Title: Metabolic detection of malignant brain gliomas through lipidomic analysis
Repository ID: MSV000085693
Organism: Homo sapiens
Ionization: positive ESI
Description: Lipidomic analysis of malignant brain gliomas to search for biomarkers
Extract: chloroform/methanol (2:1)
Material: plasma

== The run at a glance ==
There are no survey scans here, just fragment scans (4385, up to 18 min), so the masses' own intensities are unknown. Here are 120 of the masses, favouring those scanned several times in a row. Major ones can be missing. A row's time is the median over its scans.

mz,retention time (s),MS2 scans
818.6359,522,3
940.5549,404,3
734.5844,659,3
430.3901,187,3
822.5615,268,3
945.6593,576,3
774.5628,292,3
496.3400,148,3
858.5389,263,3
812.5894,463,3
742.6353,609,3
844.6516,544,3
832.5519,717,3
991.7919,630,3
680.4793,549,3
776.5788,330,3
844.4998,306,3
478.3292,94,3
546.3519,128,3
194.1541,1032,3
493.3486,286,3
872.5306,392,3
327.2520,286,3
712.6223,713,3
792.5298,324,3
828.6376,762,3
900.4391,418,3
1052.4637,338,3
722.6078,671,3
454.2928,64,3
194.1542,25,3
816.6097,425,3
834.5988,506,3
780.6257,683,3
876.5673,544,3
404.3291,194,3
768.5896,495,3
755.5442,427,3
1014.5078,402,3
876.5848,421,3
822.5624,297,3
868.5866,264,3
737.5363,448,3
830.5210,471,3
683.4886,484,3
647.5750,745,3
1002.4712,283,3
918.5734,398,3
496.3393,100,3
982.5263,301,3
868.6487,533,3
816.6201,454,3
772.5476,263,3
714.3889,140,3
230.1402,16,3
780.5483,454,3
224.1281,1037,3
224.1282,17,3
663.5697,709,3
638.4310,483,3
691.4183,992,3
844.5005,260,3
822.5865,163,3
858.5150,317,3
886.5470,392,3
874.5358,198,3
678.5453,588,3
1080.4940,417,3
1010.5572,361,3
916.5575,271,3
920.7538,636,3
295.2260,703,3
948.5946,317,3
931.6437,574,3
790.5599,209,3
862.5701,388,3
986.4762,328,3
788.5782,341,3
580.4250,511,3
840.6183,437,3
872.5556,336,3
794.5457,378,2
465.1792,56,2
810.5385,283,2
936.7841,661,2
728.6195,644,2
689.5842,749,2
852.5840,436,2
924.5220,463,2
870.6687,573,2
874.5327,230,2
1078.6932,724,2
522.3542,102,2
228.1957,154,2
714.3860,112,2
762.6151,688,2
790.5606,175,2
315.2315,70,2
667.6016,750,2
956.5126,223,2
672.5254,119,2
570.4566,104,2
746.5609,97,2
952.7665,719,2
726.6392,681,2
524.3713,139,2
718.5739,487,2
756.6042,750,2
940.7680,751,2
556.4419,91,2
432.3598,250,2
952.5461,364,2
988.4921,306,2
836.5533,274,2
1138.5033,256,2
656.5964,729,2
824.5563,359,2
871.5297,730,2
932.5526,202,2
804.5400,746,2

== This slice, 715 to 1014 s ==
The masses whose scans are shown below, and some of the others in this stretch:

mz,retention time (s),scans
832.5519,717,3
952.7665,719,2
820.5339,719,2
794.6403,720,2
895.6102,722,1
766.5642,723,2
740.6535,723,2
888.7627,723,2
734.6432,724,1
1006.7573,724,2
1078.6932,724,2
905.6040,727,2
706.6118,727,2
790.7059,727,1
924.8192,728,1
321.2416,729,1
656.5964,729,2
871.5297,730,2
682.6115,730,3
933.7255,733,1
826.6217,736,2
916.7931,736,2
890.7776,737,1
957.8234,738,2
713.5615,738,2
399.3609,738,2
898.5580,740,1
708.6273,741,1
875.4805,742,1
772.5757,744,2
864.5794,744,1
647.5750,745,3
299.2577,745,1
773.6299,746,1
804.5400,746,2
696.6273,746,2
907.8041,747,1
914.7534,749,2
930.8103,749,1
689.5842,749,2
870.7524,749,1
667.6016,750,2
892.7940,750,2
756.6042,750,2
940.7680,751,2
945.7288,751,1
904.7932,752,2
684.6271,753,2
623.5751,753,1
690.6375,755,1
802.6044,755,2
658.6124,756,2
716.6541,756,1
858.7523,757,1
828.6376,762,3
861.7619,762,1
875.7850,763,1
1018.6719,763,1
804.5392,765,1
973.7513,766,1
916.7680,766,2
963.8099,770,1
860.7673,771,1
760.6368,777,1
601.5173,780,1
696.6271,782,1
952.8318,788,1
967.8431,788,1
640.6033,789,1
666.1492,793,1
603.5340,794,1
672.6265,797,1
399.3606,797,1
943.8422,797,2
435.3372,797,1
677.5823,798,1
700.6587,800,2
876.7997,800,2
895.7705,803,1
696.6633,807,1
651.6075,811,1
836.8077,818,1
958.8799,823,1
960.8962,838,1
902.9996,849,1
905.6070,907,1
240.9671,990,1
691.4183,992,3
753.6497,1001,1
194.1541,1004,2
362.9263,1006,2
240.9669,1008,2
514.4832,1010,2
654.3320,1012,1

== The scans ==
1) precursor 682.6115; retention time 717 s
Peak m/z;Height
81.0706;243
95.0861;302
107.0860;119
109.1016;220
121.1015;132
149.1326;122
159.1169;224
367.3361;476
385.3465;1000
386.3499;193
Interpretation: Likely formula C45H76O3 ([M+NH4]+, ion C45H80NO3+). (p = 0.91). Likely class: Steroids and steroid derivatives.
Annotated peaks: 81.0706: C6H9+; 95.0861: C7H11+; 107.0860: C8H11+; 109.1016: C8H13+; 121.1015: C9H13+; 149.1326: C11H17+; 159.1169: C12H15+; 367.3361: C27H43+; 385.3465: C27H45O+

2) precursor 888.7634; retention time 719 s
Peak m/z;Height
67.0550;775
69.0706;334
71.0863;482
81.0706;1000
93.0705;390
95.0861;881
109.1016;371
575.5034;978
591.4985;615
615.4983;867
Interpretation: Best ion formula, uncertain: C55H102NO7+.
Annotated peaks: 67.0550: C5H7+; 69.0706: C5H9+; 71.0863: C5H11+; 81.0706: C6H9+; 93.0705: C7H9+; 95.0861: C7H11+; 109.1016: C8H13+; 575.5034: C37H67O4+; 591.4985: C37H67O5+; 615.4983: C39H67O5+

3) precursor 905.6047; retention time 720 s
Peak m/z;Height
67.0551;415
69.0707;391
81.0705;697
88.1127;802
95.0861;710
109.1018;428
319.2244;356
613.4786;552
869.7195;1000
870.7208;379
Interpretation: Low-mass fragments fit 109.1018 C8H13+, 95.0861 C7H11+, 88.1127 C5H14N+, 81.0705 C6H9+, 69.0707 C5H9+, 67.0551 C5H7+.

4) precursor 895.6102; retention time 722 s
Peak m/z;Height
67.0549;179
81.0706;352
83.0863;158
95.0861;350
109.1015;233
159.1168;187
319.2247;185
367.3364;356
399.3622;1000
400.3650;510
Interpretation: Low-mass fragments fit 109.1015 C8H13+, 95.0861 C7H11+, 83.0863 C6H11+, 81.0706 C6H9+, 67.0549 C5H7+.

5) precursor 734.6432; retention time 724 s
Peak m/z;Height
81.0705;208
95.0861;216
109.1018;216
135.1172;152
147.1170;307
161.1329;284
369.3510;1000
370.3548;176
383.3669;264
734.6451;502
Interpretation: Likely formula C49H80O3 ([M+NH4]+, ion C49H84NO3+). (p = 0.95). Likely class: Steroids and steroid derivatives.
Possible structures for C49H80O3 [M+NH4]+ (probability): CCCCCc1oc(C=CCCCCCCCCC(=O)OC2CCC3(C)C(=CCC4C3CCC3(C)C(C(C)CCCC(C)C)CCC43)C2)c(C)c1C: 0.22; none of these: 0.78
Annotated peaks: 81.0705: C6H9+; 95.0861: C7H11+; 109.1018: C8H13+; 135.1172: C10H15+; 147.1170: C11H15+; 161.1329: C12H17+; 369.3510: C27H45+; 383.3669: C28H47+; 734.6451: C49H84NO3+ precursor

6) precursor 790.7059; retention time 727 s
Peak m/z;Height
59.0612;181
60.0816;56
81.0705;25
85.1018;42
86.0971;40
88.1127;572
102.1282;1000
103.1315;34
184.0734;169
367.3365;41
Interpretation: Low-mass fragments fit 102.1282 C6H16N+, 88.1127 C5H14N+, 60.0816 C3H10N+, 59.0612 C2H7N2+.

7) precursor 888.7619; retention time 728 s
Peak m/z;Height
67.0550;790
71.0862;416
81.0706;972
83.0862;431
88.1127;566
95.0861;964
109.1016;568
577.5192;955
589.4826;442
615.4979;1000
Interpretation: The ion is C55H102NO7+. (p = 0.93).
Annotated peaks: 67.0550: C5H7+; 71.0862: C5H11+; 81.0706: C6H9+; 83.0862: C6H11+; 95.0861: C7H11+; 109.1016: C8H13+; 577.5192: C37H69O4+; 589.4826: C37H65O5+; 615.4979: C39H67O5+

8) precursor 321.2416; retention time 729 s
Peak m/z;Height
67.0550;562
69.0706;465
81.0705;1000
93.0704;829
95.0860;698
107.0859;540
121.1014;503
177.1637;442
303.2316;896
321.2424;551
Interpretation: The ion is C20H33O3+. (p = 1.00).
Annotated peaks: 67.0550: C5H7+; 69.0706: C5H9+; 81.0705: C6H9+; 93.0704: C7H9+; 95.0860: C7H11+; 107.0859: C8H11+; 121.1014: C9H13+; 177.1637: C13H21+; 303.2316: C20H31O2+ loss of H2O; 321.2424: C20H33O3+ precursor

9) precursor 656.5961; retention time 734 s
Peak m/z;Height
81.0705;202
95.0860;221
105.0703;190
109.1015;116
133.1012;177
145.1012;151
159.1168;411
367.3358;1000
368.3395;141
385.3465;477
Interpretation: Likely formula C43H74O3 ([M+NH4]+, ion C43H78NO3+). (p = 0.93). Likely class: Steroids and steroid derivatives.
Possible structures for C43H74O3 [M+NH4]+ (probability): CCCCCCC=CCCCCCCCC(=O)OC1CC(O)CC2=CCC3C4CCC(C(C)CCCC(C)C)C4(C)CCC3C21C: 0.16; CCCCCCC=CCCCCCCCC(=O)OC1CCC2(C)C3CCC4(C)C(C(C)CCCC(C)C)CCC4C3CC3OC32C1 (in silico): 0.10; none of these: 0.74
Annotated peaks: 81.0705: C6H9+; 95.0860: C7H11+; 105.0703: C8H9+; 109.1015: C8H13+; 133.1012: C10H13+; 145.1012: C11H13+; 159.1168: C12H15+; 367.3358: C27H43+; 385.3465: C27H45O+

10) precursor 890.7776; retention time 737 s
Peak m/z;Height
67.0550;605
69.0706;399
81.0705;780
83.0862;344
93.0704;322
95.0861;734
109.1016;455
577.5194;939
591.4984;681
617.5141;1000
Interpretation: Likely formula C55H100O7 ([M+NH4]+, ion C55H104NO7+). (p = 0.96). Likely class: Glycerolipids.
Annotated peaks: 67.0550: C5H7+; 69.0706: C5H9+; 81.0705: C6H9+; 83.0862: C6H11+; 93.0704: C7H9+; 95.0861: C7H11+; 109.1016: C8H13+; 577.5194: C37H69O4+; 591.4984: C37H67O5+; 617.5141: C39H69O5+

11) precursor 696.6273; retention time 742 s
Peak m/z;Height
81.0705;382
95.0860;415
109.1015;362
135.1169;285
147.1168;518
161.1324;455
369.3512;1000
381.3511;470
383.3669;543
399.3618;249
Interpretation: Likely formula C46H78O3 ([M+NH4]+, ion C46H82NO3+). (p = 0.71).
Annotated peaks: 81.0705: C6H9+; 95.0860: C7H11+; 109.1015: C8H13+; 135.1169: C10H15+; 147.1168: C11H15+; 161.1324: C12H17+; 369.3512: C27H45+; 381.3511: C28H45+; 383.3669: C28H47+; 399.3618: C28H47O+

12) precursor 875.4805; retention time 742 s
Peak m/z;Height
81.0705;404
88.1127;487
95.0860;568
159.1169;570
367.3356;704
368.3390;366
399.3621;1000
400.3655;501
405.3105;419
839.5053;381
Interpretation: Precursor loses HCl to 839.5053. Low-mass fragments fit 95.0860 C7H11+, 88.1127 C5H14N+, 81.0705 C6H9+.

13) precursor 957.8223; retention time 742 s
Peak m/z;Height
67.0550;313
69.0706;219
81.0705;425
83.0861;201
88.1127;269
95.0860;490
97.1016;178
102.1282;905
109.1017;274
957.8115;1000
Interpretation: Best ion formula, uncertain: C59H109N2O7+. This ion alone may not settle the call. (p = 0.73).
Annotated peaks: 67.0550: C5H7+; 69.0706: C5H9+; 81.0705: C6H9+; 83.0861: C6H11+; 88.1127: C5H14N+; 95.0860: C7H11+; 97.1016: C7H13+; 102.1282: C6H16N+; 109.1017: C8H13+

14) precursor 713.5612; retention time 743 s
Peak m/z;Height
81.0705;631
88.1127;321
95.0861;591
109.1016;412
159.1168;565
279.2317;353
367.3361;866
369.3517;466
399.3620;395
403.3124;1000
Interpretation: Low-mass fragments fit 109.1016 C8H13+, 95.0861 C7H11+, 88.1127 C5H14N+, 81.0705 C6H9+.

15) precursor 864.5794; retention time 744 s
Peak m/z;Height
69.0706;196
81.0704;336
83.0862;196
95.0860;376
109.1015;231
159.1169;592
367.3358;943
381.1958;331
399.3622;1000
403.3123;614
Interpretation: Low-mass fragments fit 109.1015 C8H13+, 95.0860 C7H11+, 83.0862 C6H11+, 81.0704 C6H9+, 69.0706 C5H9+.

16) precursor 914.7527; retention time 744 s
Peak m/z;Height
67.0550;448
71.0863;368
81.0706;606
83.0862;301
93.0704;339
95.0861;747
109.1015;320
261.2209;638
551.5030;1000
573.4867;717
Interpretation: Low-mass fragments fit 109.1015 C8H13+, 95.0861 C7H11+, 93.0704 C7H9+, 83.0862 C6H11+, 81.0706 C6H9+, 71.0863 C5H11+, 67.0550 C5H7+.

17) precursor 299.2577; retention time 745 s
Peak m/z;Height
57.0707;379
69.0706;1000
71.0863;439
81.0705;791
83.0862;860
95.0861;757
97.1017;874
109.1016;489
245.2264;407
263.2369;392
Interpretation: The ion is C18H35O3+. (p = 1.00).
Annotated peaks: 57.0707: C4H9+; 69.0706: C5H9+; 71.0863: C5H11+; 81.0705: C6H9+; 83.0862: C6H11+; 95.0861: C7H11+; 97.1017: C7H13+; 109.1016: C8H13+; 245.2264: C18H29+ loss of 3 H2O; 263.2369: C18H31O+ loss of 2 H2O

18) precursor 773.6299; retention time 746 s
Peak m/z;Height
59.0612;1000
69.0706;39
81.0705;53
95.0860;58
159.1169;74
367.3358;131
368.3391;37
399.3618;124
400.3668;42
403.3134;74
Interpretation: Low-mass fragments fit 159.1169 C12H15+, 95.0860 C7H11+, 81.0705 C6H9+, 59.0612 C2H7N2+.

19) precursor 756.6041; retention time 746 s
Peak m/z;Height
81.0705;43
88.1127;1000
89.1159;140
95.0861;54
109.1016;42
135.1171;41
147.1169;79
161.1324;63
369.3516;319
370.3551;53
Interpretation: Low-mass fragments fit 147.1169 C11H15+, 95.0861 C7H11+, 88.1127 C5H14N+.

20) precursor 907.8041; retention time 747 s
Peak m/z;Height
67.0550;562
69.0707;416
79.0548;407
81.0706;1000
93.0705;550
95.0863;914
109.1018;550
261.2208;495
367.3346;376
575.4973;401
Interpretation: Best ion formula, uncertain: C55H107N2O7+. This ion alone may not settle the call. (p = 0.70).
Annotated peaks: 67.0550: C5H7+; 69.0707: C5H9+; 79.0548: C6H7+; 81.0706: C6H9+; 93.0705: C7H9+; 95.0863: C7H11+; 109.1018: C8H13+; 261.2208: C18H29O+; 575.4973: C32H67N2O6+

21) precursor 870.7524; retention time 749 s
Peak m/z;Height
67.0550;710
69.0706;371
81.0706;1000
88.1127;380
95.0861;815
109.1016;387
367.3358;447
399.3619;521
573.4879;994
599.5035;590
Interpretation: The ion is C55H100NO6+. (p = 0.98). Likely class: Glycerolipids.
Annotated peaks: 67.0550: C5H7+; 69.0706: C5H9+; 81.0706: C6H9+; 95.0861: C7H11+; 109.1016: C8H13+; 367.3358: C27H43+; 399.3619: C28H47O+; 573.4879: C37H65O4+; 599.5035: C39H67O4+

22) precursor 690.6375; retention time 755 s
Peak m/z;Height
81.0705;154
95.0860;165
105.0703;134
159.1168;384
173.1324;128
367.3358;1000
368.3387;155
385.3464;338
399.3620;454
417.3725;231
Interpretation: Likely formula C44H80O4 ([M+NH4]+, ion C44H84NO4+). (p = 0.97). Likely class: Steroids and steroid derivatives.
Annotated peaks: 81.0705: C6H9+; 95.0860: C7H11+; 105.0703: C8H9+; 159.1168: C12H15+; 173.1324: C13H17+; 367.3358: C27H43+; 417.3725: C28H49O2+

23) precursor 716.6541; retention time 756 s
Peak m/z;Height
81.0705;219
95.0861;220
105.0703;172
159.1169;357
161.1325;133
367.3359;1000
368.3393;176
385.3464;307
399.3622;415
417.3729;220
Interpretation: Likely formula C46H82O4 ([M+NH4]+, ion C46H86NO4+). (p = 0.99). Likely class: Steroids and steroid derivatives.
Annotated peaks: 81.0705: C6H9+; 95.0861: C7H11+; 105.0703: C8H9+; 159.1169: C12H15+; 161.1325: C12H17+; 367.3359: C27H43+; 385.3464: C27H45O+; 399.3622: C28H47O+; 417.3729: C28H49O2+

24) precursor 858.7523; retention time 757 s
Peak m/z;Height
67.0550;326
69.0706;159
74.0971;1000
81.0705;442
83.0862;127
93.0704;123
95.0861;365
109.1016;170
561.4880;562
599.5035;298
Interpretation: The ion is C54H100NO6+. (p = 0.98). Likely class: Glycerolipids.
Annotated peaks: 67.0550: C5H7+; 69.0706: C5H9+; 81.0705: C6H9+; 83.0862: C6H11+; 93.0704: C7H9+; 95.0861: C7H11+; 109.1016: C8H13+; 561.4880: C36H65O4+; 599.5035: C39H67O4+

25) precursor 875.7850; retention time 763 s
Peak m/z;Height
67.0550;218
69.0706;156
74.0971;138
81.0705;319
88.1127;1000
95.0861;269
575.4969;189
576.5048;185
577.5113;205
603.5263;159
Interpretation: Best ion formula, uncertain: C54H103N2O6+. This ion alone may not settle the call. (p = 0.87).
Annotated peaks: 67.0550: C5H7+; 69.0706: C5H9+; 74.0971: C4H12N+; 81.0705: C6H9+; 88.1127: C5H14N+; 95.0861: C7H11+; 575.4969: C32H67N2O6+; 576.5048: C36H66NO4+; 577.5113: C36H67NO4+•; 603.5263: C38H69NO4+•

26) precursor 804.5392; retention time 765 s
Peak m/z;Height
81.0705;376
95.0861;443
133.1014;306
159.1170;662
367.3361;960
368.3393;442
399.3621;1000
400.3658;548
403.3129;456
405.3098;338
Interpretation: Low-mass fragments fit 159.1170 C12H15+, 133.1014 C10H13+, 95.0861 C7H11+, 81.0705 C6H9+.

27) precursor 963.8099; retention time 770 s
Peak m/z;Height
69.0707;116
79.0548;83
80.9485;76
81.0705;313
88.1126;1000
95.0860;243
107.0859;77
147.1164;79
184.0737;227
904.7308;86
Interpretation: The ion is C61H107N2O6+. This ion alone may not settle the call. (p = 0.92).
Annotated peaks: 69.0707: C5H9+; 79.0548: C6H7+; 81.0705: C6H9+; 88.1126: C5H14N+; 95.0860: C7H11+; 107.0859: C8H11+; 147.1164: C11H15+

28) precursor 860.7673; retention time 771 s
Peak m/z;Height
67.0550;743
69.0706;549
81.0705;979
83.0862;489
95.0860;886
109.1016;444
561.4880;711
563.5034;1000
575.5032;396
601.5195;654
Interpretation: The ion is C54H102NO6+. (p = 1.00). Likely class: Glycerolipids.
Annotated peaks: 67.0550: C5H7+; 69.0706: C5H9+; 81.0705: C6H9+; 83.0862: C6H11+; 95.0860: C7H11+; 109.1016: C8H13+; 561.4880: C36H65O4+; 563.5034: C36H67O4+; 575.5032: C37H67O4+; 601.5195: C39H69O4+

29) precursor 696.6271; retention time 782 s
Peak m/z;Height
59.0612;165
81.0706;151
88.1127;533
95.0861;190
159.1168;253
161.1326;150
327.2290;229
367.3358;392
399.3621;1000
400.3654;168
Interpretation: The ion is C46H82NO3+. (p = 0.97).
Annotated peaks: 81.0706: C6H9+; 95.0861: C7H11+; 159.1168: C12H15+; 161.1326: C12H17+; 367.3358: C27H43+; 399.3621: C28H47O+

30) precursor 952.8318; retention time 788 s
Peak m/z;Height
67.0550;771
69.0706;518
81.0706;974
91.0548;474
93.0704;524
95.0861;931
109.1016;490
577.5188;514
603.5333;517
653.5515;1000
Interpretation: [M+NH4]+ of TG 58:6, C61H106O6 (rule-based lipid annotation).
Annotated peaks: 67.0550: C5H7+; 69.0706: C5H9+; 81.0706: C6H9+; 91.0548: C7H7+; 93.0704: C7H9+; 95.0861: C7H11+; 109.1016: C8H13+; 577.5188: C37H69O4+; 603.5333: C39H71O4+; 653.5515: C43H73O4+

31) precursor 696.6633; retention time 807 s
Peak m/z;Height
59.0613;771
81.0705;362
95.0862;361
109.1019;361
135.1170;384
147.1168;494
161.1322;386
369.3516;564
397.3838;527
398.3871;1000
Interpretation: The ion is C47H86NO2+. (p = 0.99). Likely class: Steroids and steroid derivatives.
Annotated peaks: 81.0705: C6H9+; 95.0862: C7H11+; 109.1019: C8H13+; 135.1170: C10H15+; 147.1168: C11H15+; 161.1322: C12H17+; 369.3516: C27H45+; 397.3838: C29H49+

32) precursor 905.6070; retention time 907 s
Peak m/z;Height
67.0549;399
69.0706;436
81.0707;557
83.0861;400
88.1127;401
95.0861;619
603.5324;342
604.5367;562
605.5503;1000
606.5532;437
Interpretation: Low-mass fragments fit 95.0861 C7H11+, 88.1127 C5H14N+, 83.0861 C6H11+, 81.0707 C6H9+, 69.0706 C5H9+, 67.0549 C5H7+.

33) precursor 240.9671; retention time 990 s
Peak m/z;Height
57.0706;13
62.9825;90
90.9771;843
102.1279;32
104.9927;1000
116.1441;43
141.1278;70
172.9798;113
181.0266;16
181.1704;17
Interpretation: Reads as salt cluster ion (C4H5O6Na4+). (p = 0.97)

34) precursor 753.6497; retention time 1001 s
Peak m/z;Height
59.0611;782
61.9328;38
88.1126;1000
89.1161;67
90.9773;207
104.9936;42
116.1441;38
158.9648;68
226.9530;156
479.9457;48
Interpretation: Low-mass fragments fit 88.1126 C5H14N+, 59.0611 C2H7N2+.

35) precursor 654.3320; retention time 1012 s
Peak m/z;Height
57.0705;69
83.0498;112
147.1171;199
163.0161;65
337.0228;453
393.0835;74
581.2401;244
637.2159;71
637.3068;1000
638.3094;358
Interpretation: [M+NH4]+ of C33H50O8P2; best candidate, uncertain: CC(C)(C)c1ccc(OP2(=O)OCC3(CO2)COP(=O)(Oc2ccc(C(C)(C)C)cc2C(C)(C)C)OC3)c(C(C)(C)C)c1. (p = 0.61).
Possible structures for C33H50O8P2 [M+NH4]+ (probability): CC(C)(C)c1ccc(OP2(=O)OCC3(CO2)COP(=O)(Oc2ccc(C(C)(C)C)cc2C(C)(C)C)OC3)c(C(C)(C)C)c1: 0.61; none of these: 0.39
Annotated peaks: 57.0705: C4H9+; 83.0498: C5H7O+; 147.1171: C11H15+; 163.0161: C5H8O4P+; 637.3068: C33H51O8P2+ loss of NH3

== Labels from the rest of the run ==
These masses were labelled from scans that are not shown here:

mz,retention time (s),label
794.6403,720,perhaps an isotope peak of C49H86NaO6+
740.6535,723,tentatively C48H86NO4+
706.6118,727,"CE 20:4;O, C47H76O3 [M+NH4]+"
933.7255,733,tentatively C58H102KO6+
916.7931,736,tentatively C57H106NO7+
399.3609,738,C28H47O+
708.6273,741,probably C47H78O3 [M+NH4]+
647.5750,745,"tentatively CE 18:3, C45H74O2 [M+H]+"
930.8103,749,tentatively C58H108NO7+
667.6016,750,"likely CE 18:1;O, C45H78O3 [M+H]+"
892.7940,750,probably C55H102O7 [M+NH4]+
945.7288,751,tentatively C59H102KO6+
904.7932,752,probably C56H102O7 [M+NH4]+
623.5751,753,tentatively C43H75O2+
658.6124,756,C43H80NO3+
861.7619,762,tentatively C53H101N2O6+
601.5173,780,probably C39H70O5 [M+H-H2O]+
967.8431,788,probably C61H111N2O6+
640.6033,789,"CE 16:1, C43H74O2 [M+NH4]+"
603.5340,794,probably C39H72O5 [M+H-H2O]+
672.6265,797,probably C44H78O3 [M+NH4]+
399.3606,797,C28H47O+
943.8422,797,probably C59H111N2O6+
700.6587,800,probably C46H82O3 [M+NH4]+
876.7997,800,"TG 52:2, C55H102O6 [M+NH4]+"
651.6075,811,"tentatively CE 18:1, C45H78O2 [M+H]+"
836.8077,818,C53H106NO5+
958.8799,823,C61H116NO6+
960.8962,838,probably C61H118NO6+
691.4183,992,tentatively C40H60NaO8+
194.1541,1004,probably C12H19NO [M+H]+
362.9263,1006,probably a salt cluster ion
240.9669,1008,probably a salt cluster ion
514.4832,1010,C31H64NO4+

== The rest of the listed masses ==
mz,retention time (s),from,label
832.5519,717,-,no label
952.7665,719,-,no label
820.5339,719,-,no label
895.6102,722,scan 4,no label
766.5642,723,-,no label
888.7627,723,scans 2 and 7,tentatively C55H102NO7+
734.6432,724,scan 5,probably C49H80O3 [M+NH4]+
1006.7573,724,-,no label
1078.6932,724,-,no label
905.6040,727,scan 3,no label
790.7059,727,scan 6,no label
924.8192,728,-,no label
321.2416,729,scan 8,C20H33O3+
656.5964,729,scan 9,probably C43H74O3 [M+NH4]+
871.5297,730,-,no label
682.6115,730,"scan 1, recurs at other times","probably C45H76O3 [M+NH4]+ (perhaps background, or a peak's tail)"
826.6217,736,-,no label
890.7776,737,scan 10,probably C55H100O7 [M+NH4]+
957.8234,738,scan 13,tentatively C59H109N2O7+
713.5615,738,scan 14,no label
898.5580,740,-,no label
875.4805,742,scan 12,no label
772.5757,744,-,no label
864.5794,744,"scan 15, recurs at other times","no label (perhaps background, or a peak's tail)"
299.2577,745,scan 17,C18H35O3+
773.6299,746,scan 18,no label
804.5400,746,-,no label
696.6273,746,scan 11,probably C46H78O3 [M+NH4]+
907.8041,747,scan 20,tentatively C55H107N2O7+
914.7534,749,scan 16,no label
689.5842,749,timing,probably [M+Na]+ of the molecule that gives 667.6016 (likely CE 18:1;O)
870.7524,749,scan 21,C55H100NO6+
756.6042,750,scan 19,no label
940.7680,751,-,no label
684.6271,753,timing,probably [M+NH4]+ of the molecule that gives 667.6016 (likely CE 18:1;O)
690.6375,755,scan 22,probably C44H80O4 [M+NH4]+
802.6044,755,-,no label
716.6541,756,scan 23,probably C46H82O4 [M+NH4]+
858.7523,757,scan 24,C54H100NO6+
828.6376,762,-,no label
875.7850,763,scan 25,tentatively C54H103N2O6+
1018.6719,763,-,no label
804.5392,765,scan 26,no label
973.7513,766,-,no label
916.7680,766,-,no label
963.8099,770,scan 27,probably C61H107N2O6+
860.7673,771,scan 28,C54H102NO6+
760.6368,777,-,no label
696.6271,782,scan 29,C46H82NO3+
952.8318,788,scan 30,"TG 58:6, C61H106O6 [M+NH4]+"
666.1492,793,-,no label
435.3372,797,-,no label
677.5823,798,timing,probably [M+Na]+ of the molecule that gives 672.6265 (C44H78O3)
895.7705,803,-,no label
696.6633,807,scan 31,C47H86NO2+
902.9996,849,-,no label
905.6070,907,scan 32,no label
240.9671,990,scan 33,probably a salt cluster ion
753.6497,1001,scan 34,no label
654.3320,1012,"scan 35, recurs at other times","tentatively CC(C)(C)c1ccc(OP2(=O)OCC3(CO2)COP(=O)(Oc2ccc(C(C)(C)C)cc2C(C)(C)C)OC3)c(C(C)(C)C)c1, C33H50O8P2 [M+NH4]+, usually a lab contaminant (perhaps background, or a peak's tail)"

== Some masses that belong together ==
- At 750 s, 3 masses probably come from one molecule, likely CE 18:1;O (C45H78O3): 667.6016 [M+H]+, 689.5842 [M+Na]+ and 684.6271 [M+NH4]+.
- At 797 s, 2 masses probably come from one molecule, C44H78O3: 672.6265 [M+NH4]+ and 677.5823 [M+Na]+.